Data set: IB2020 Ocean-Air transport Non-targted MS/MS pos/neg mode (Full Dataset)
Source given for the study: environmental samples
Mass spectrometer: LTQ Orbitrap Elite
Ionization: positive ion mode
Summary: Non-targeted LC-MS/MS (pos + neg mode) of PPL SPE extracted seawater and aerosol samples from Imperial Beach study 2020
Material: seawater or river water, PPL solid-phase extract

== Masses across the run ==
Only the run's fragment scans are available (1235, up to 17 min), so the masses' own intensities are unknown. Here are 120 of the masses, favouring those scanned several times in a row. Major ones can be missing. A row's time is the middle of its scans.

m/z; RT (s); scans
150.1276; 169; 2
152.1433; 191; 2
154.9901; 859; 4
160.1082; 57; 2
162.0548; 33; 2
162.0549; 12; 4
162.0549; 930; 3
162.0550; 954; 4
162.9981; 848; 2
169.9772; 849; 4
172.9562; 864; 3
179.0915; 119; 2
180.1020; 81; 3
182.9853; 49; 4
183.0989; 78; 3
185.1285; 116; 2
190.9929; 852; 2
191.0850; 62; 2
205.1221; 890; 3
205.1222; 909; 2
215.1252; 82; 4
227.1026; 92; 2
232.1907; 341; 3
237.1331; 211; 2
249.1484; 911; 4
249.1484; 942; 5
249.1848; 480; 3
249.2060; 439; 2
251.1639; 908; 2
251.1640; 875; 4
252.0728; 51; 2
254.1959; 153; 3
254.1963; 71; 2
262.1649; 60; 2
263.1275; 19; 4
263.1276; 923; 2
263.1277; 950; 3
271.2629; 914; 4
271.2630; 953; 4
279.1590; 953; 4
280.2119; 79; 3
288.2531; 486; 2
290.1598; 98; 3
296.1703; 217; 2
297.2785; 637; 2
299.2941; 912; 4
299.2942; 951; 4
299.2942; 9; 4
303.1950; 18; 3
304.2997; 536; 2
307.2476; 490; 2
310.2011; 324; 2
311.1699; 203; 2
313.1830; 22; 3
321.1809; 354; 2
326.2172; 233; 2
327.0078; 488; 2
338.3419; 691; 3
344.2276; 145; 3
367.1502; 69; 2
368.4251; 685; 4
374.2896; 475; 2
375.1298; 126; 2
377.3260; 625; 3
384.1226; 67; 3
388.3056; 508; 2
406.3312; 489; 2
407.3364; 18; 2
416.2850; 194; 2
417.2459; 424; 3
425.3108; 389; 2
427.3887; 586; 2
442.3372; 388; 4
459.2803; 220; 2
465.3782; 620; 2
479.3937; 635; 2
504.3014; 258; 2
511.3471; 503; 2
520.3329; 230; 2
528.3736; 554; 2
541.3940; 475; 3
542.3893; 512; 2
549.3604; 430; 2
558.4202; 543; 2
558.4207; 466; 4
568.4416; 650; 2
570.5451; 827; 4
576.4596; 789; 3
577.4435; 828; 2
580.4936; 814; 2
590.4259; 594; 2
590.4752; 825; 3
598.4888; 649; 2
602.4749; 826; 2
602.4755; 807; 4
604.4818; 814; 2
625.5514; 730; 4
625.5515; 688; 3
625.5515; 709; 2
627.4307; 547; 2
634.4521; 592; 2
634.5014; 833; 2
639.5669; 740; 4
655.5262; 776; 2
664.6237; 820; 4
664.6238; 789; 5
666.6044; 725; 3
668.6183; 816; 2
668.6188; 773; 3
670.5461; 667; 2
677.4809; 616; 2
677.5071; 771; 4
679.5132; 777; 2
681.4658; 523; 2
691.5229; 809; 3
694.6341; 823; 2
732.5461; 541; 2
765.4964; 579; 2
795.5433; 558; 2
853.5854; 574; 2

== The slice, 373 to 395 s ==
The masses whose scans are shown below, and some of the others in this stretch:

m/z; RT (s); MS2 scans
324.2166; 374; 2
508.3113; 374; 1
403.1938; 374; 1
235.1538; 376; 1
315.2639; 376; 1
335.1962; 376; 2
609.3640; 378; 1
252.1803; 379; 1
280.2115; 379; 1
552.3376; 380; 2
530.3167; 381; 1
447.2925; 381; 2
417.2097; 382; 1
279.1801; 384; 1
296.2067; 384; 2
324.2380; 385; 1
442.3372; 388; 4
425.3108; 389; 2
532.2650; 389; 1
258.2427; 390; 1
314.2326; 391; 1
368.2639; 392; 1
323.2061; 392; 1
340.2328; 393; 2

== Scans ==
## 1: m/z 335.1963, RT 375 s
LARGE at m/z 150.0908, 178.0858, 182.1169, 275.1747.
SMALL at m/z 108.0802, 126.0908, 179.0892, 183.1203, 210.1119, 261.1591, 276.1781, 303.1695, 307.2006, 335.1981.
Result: Likely formula C18H26N2O4 ([M+H]+, ion C18H27N2O4+).
Peak assignments:
m/z 108.0802 C7H10N+
m/z 126.0908 C7H12NO+
m/z 150.0908 C9H12NO+
m/z 178.0858 C10H12NO2+
m/z 182.1169 C10H16NO2+
m/z 210.1119 C11H16NO3+
m/z 261.1591 C15H21N2O2+ (loss of C3H6O2)
m/z 275.1747 C16H23N2O2+ (loss of C2H4O2)
m/z 303.1695 C17H23N2O3+ (loss of CH4O)
m/z 335.1981 precursor

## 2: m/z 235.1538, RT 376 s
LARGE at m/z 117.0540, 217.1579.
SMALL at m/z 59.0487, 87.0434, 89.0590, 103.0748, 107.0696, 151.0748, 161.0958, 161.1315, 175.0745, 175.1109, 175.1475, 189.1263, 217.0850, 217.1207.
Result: [M+H]+ of C11H22O5; a weak lead is methyl 2-[2-(2-butoxyethoxy)ethoxy]acetate, CCCCOCCOCCOCC(=O)OC or something close to it.
Candidates for C11H22O5 [M+H]+, with the chance of each:
methyl 2-[2-(2-butoxyethoxy)ethoxy]acetate, CCCCOCCOCCOCC(=O)OC, p=0.38
something else, p=0.62
Peak assignments:
m/z 59.0487 C3H7O+
m/z 103.0748 C5H11O2+
m/z 107.0696 C4H11O3+
m/z 117.0540 C5H9O3+
m/z 151.0748 C9H11O2+

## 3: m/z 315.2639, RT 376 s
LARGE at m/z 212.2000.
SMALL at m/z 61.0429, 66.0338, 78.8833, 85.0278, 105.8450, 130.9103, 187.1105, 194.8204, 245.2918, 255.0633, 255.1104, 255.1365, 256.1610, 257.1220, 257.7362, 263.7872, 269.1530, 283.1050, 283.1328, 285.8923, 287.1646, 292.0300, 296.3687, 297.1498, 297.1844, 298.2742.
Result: Ion formula probably C17H35N2O3+.
Peak assignments:
m/z 85.0278 C4H5O2+
m/z 212.2000 C13H26NO+

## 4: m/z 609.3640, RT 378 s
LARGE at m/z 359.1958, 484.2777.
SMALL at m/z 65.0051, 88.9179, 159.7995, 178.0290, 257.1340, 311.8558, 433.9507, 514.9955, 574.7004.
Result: Ion formula probably C34H49N4O6+. This scan alone may not settle the call.
Candidates for C34H48N4O6 [M+H]+, with the chance of each:
CCC1C(=O)NC(C(C)C2=NC(=Cc3[nH]c(CC4NC(=O)C(C)C4CC)c(C)c3CCC(=O)O)C(CCC(=O)O)=C2C)C1C, p=0.10
something else, p=0.90
Peak assignments:
m/z 484.2777 C27H38N3O5+

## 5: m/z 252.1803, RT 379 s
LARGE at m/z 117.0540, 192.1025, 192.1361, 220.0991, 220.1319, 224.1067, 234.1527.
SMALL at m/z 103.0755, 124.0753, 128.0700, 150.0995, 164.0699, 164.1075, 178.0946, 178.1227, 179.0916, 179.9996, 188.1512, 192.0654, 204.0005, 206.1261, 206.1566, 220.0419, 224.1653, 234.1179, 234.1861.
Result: Elutes with scan 2, and the two masses fit one molecule, C11H22O5, as [M+H]+ there and [M+NH4]+ here. So this ion is probably C11H26NO5+.

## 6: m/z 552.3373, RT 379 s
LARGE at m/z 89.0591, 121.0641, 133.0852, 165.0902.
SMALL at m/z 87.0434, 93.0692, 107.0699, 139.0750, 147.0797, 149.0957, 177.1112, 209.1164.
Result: Likely OCCOCCOCCOCCOCCOCCOCCOCCOCCOCCOc1ccccc1 (C26H46O11, [M+NH4]+). Class: Phenol ethers.
Candidates for C26H46O11 [M+NH4]+, with the chance of each:
OCCOCCOCCOCCOCCOCCOCCOCCOCCOCCOc1ccccc1, p=0.74
something else, p=0.26
Peak assignments:
m/z 87.0434 C4H7O2+
m/z 89.0591 C4H9O2+ (*CCOCCO)
m/z 93.0692 C7H9+
m/z 107.0699 C4H11O3+ (*OCCOCCO)
m/z 121.0641 C8H9O+ (*CCOc1ccccc1)
m/z 133.0852 C6H13O3+ (*CCOCCOCCO)
m/z 147.0797 C10H11O+
m/z 165.0902 C10H13O2+ (*CCOCCOc1ccccc1)
m/z 177.1112 C8H17O4+ (*CCOCCOCCOCCO)
m/z 209.1164 C12H17O3+ (*CCOCCOCCOc1ccccc1)

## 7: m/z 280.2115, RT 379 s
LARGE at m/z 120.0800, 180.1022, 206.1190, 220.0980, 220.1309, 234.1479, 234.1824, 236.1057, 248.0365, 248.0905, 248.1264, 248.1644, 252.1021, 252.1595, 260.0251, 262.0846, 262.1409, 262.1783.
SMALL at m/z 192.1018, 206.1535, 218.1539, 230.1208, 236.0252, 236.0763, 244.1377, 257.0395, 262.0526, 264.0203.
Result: Not annotated.

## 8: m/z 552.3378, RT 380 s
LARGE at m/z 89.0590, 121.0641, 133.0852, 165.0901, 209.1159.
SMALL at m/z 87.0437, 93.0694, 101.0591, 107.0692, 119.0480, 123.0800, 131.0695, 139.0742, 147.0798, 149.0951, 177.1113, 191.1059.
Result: Likely OCCOCCOCCOCCOCCOCCOCCOCCOCCOCCOc1ccccc1 (C26H46O11, [M+NH4]+). Class: Phenol ethers.
Candidates for C26H46O11 [M+NH4]+, with the chance of each:
OCCOCCOCCOCCOCCOCCOCCOCCOCCOCCOc1ccccc1, p=0.74
something else, p=0.26
Peak assignments:
m/z 87.0437 C4H7O2+
m/z 89.0590 C4H9O2+ (*CCOCCO)
m/z 93.0694 C7H9+
m/z 121.0641 C8H9O+ (*CCOc1ccccc1)
m/z 131.0695 C6H11O3+
m/z 133.0852 C6H13O3+ (*CCOCCOCCO)
m/z 139.0742 C8H11O2+ (*OCCOc1ccccc1)
m/z 147.0798 C10H11O+
m/z 149.0951 C10H13O+
m/z 165.0901 C10H13O2+ (*CCOCCOc1ccccc1)
m/z 177.1113 C8H17O4+ (*CCOCCOCCOCCO)
m/z 191.1059 C12H15O2+
m/z 209.1159 C12H17O3+ (*CCOCCOCCOc1ccccc1)

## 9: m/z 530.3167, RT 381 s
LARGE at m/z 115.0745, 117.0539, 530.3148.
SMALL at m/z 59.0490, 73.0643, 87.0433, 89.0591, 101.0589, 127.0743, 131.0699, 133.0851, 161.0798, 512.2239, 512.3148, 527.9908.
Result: Likely formula C23H44O12 ([M+NH4]+, ion C23H48NO12+). Class: Carboxylic acids and derivatives.
Candidates, with the chance of each:
C=COCCOCCOCCOCCOCCOCCOCCOCCOCCOCC(=O)OC as [M+NH4]+, p=0.39
COC(=O)COCCOCCOCCOCCOCCOCCOCCOCCOCCOCCN as [M+H]+, p=0.03
COC(=O)COCCOCCOCCOCCOCCOCCOCCOCC(=O)OC(C)(C)C as [M+NH4]+, p=0.03
something else, p=0.55
Peak assignments:
m/z 59.0490 C3H7O+
m/z 73.0643 C4H9O+
m/z 87.0433 C4H7O2+
m/z 101.0589 C5H9O2+
m/z 115.0745 C6H11O2+
m/z 117.0539 C5H9O3+
m/z 131.0699 C6H11O3+
m/z 161.0798 C7H13O4+
m/z 530.3148 precursor

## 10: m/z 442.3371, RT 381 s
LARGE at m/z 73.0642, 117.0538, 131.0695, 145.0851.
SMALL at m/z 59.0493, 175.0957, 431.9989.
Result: Tentatively PPG (7), CC(O)COC(C)COC(C)COC(C)COC(C)COC(C)COC(C)CO (C21H44O8, [M+NH4]+). This scan alone may not settle the call.
Candidates for C21H44O8 [M+NH4]+, with the chance of each:
PPG (7), CC(O)COC(C)COC(C)COC(C)COC(C)COC(C)COC(C)CO, p=0.60
something else, p=0.40
Peak assignments:
m/z 73.0642 C4H9O+
m/z 117.0538 C5H9O3+
m/z 131.0695 C6H11O3+
m/z 145.0851 C7H13O3+
m/z 175.0957 C8H15O4+

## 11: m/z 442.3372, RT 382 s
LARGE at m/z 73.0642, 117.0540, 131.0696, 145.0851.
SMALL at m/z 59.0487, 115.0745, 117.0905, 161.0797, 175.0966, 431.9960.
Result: Tentatively PPG (7), CC(O)COC(C)COC(C)COC(C)COC(C)COC(C)COC(C)CO (C21H44O8, [M+NH4]+). This scan alone may not settle the call.
Candidates for C21H44O8 [M+NH4]+, with the chance of each:
PPG (7), CC(O)COC(C)COC(C)COC(C)COC(C)COC(C)COC(C)CO, p=0.60
something else, p=0.40
Peak assignments:
m/z 59.0487 C3H7O+
m/z 73.0642 C4H9O+
m/z 117.0540 C5H9O3+
m/z 117.0905 C6H13O2+
m/z 131.0696 C6H11O3+
m/z 145.0851 C7H13O3+

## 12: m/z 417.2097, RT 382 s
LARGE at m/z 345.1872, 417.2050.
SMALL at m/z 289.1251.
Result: Likely formula C18H34O9 ([M+Na]+, ion C18H34NaO9+). This ion alone may not settle the call.
Peak assignments:
m/z 289.1251 C11H22NaO7+
m/z 345.1872 C15H30NaO7+ (loss of C3H4O2)
m/z 417.2050 precursor

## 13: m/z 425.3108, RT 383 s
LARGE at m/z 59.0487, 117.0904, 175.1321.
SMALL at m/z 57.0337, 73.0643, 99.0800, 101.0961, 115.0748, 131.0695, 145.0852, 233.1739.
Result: Appears at about the same time as scan 10, and the two masses fit one molecule, C21H44O8, as [M+NH4]+ there and [M+H]+ here. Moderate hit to PPG (7), CC(O)COC(C)COC(C)COC(C)COC(C)COC(C)COC(C)CO; C21H44O8 as [M+H]+. The formula is firmer than the structure. Belongs to Organic oxygen compounds / Organooxygen compounds.
Peak assignments:
m/z 57.0337 C3H5O+
m/z 59.0487 C3H7O+
m/z 99.0800 C6H11O+
m/z 115.0748 C6H11O2+
m/z 117.0904 C6H13O2+
m/z 175.1321 C9H19O3+
m/z 233.1739 C12H25O4+

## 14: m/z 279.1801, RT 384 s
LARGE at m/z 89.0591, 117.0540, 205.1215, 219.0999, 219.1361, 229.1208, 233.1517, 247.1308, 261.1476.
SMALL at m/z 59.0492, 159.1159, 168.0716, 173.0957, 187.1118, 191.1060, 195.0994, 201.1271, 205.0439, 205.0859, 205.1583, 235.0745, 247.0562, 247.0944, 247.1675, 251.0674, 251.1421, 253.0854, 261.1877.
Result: Ion formula C13H27O6+; adduct and structure open. This scan alone may not settle the call.

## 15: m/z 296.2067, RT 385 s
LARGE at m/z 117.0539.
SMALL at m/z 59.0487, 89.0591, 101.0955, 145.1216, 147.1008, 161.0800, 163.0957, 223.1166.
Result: Tentatively methyl 2-[2-[2-(2-butoxyethoxy)ethoxy]ethoxy]acetate, CCCCOCCOCCOCCOCC(=O)OC (C13H26O6, [M+NH4]+).
Candidates for C13H26O6 [M+NH4]+, with the chance of each:
methyl 2-[2-[2-(2-butoxyethoxy)ethoxy]ethoxy]acetate, CCCCOCCOCCOCCOCC(=O)OC, p=0.66
something else, p=0.34
Peak assignments:
m/z 89.0591 C4H9O2+
m/z 101.0955 C6H13O+
m/z 117.0539 C5H9O3+
m/z 145.1216 C8H17O2+
m/z 163.0957 C7H15O4+
m/z 223.1166 C9H19O6+ (loss of C4H11N)

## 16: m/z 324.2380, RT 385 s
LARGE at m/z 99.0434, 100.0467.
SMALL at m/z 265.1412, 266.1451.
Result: Ion formula probably C15H34NO6+.
Peak assignments:
m/z 99.0434 C5H7O2+

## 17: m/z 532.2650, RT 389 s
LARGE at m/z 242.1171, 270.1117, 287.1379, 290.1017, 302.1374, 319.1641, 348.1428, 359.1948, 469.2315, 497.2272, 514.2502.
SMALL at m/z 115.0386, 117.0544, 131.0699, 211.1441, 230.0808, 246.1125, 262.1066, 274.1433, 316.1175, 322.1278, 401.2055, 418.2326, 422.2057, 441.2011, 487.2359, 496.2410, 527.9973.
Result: Likely formula C27H37N3O8 ([M+H]+, ion C27H38N3O8+).
Peak assignments:
m/z 115.0386 C5H7O3+
m/z 117.0544 C5H9O3+
m/z 131.0699 C6H11O3+
m/z 230.0808 C13H12NO3+
m/z 242.1171 C15H16NO2+
m/z 262.1066 C14H16NO4+
m/z 270.1117 C16H16NO3+
m/z 287.1379 C16H19N2O3+
m/z 290.1017 C15H16NO5+
m/z 302.1374 C17H20NO4+
m/z 319.1641 C17H23N2O4+
m/z 348.1428 C18H22NO6+
m/z 359.1948 C20H27N2O4+
m/z 401.2055 C22H29N2O5+
m/z 422.2057 C24H28N3O4+
m/z 469.2315 C26H33N2O6+ (loss of CH5NO2)
m/z 496.2410 C27H34N3O6+ (loss of 2 H2O)

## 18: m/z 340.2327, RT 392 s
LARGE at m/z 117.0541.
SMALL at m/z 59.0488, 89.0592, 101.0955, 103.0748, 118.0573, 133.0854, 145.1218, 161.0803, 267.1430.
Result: Likely CCCCOCCOCCOCCOCCOCC(=O)OC (C15H30O7, [M+NH4]+). Class: Carboxylic acids and derivatives.
Candidates for C15H30O7 [M+NH4]+, with the chance of each:
CCCCOCCOCCOCCOCCOCC(=O)OC, p=0.73
something else, p=0.27
Peak assignments:
m/z 89.0592 C4H9O2+
m/z 101.0955 C6H13O+ (*CCOCCCC)
m/z 103.0748 C5H11O2+
m/z 117.0541 C5H9O3+ (*CCOCC(=O)OC)
m/z 133.0854 C6H13O3+
m/z 145.1218 C8H17O2+ (*CCOCCOCCCC)
m/z 161.0803 C7H13O4+ (*CCOCCOCC(=O)OC)

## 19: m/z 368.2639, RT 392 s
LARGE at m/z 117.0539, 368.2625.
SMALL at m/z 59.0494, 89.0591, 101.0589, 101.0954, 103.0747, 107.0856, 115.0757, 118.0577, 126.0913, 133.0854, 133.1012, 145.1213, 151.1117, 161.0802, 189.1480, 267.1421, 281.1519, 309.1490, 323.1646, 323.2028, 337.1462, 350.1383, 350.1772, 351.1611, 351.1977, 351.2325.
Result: Likely formula C17H34O7 ([M+NH4]+, ion C17H38NO7+).
Candidates for C17H34O7 [M+NH4]+, with the chance of each:
CCCCOCCOCCOCCOCCOCCC(=O)OCC, p=0.32
CCCCCCOCCOCCOCCOCCOCC(=O)OC, p=0.20
something else, p=0.48
Peak assignments:
m/z 89.0591 C4H9O2+
m/z 101.0589 C5H9O2+
m/z 101.0954 C6H13O+
m/z 103.0747 C5H11O2+
m/z 107.0856 C8H11+
m/z 117.0539 C5H9O3+
m/z 133.0854 C6H13O3+
m/z 133.1012 C10H13+
m/z 145.1213 C8H17O2+
m/z 161.0802 C7H13O4+
m/z 267.1421 C11H23O7+
m/z 368.2625 precursor

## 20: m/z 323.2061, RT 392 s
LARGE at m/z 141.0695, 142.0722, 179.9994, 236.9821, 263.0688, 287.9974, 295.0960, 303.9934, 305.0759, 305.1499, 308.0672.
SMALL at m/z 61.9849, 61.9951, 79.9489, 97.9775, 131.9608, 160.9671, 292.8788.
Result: Ion formula probably C15H31O7+. This ion alone may not settle the call.

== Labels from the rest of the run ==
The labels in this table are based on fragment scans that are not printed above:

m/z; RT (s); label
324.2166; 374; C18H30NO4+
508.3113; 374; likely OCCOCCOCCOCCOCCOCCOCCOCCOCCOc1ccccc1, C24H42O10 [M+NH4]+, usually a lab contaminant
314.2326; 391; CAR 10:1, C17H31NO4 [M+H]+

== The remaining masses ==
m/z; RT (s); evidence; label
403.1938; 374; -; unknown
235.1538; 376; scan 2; tentatively methyl 2-[2-(2-butoxyethoxy)ethoxy]acetate or an isomer, C11H22O5 [M+H]+, usually a lab contaminant
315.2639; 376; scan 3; tentatively C17H35N2O3+
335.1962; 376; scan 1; probably C18H26N2O4 [M+H]+
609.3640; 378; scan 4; tentatively C34H49N4O6+
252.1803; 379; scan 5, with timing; probably [M+NH4]+ of the molecule that gives 235.1538 (tentatively methyl 2-[2-(2-butoxyethoxy)ethoxy]acetate or an isomer), usually a lab contaminant
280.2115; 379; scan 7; unknown
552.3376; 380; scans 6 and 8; likely OCCOCCOCCOCCOCCOCCOCCOCCOCCOCCOc1ccccc1, C26H46O11 [M+NH4]+, usually a lab contaminant
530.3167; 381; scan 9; probably C23H44O12 [M+NH4]+
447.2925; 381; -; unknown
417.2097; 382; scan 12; probably C18H34O9 [M+Na]+
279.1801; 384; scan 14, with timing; probably [M+H]+ of the molecule that gives 296.2067 (C13H26O6), usually a lab contaminant
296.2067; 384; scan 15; tentatively methyl 2-[2-[2-(2-butoxyethoxy)ethoxy]ethoxy]acetate, C13H26O6 [M+NH4]+, usually a lab contaminant
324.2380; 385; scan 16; tentatively C15H34NO6+
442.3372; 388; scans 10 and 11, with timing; probably [M+NH4]+ of the molecule that gives 425.3108 (tentatively PPG (7) or an isomer), usually a lab contaminant
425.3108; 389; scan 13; tentatively PPG (7) or an isomer, C21H44O8 [M+H]+, usually a lab contaminant
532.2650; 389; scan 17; probably C27H37N3O8 [M+H]+
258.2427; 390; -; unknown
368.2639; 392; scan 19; probably C17H34O7 [M+NH4]+
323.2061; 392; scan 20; tentatively C15H31O7+
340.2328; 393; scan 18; likely CCCCOCCOCCOCCOCCOCC(=O)OC, C15H30O7 [M+NH4]+, usually a lab contaminant

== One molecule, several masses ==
- At 376 s, 2 masses probably come from one molecule, tentatively methyl 2-[2-(2-butoxyethoxy)ethoxy]acetate or an isomer (C11H22O5), usually a lab contaminant: 235.1538 [M+H]+ and 252.1803 [M+NH4]+.
- At 384 s, 2 masses probably come from one molecule, tentatively methyl 2-[2-[2-(2-butoxyethoxy)ethoxy]ethoxy]acetate (C13H26O6), usually a lab contaminant: 296.2067 [M+NH4]+ and 279.1801 [M+H]+.
- At 389 s, 2 masses probably come from one molecule, tentatively PPG (7) or an isomer (C21H44O8), usually a lab contaminant: 425.3108 [M+H]+ and 442.3372 [M+NH4]+.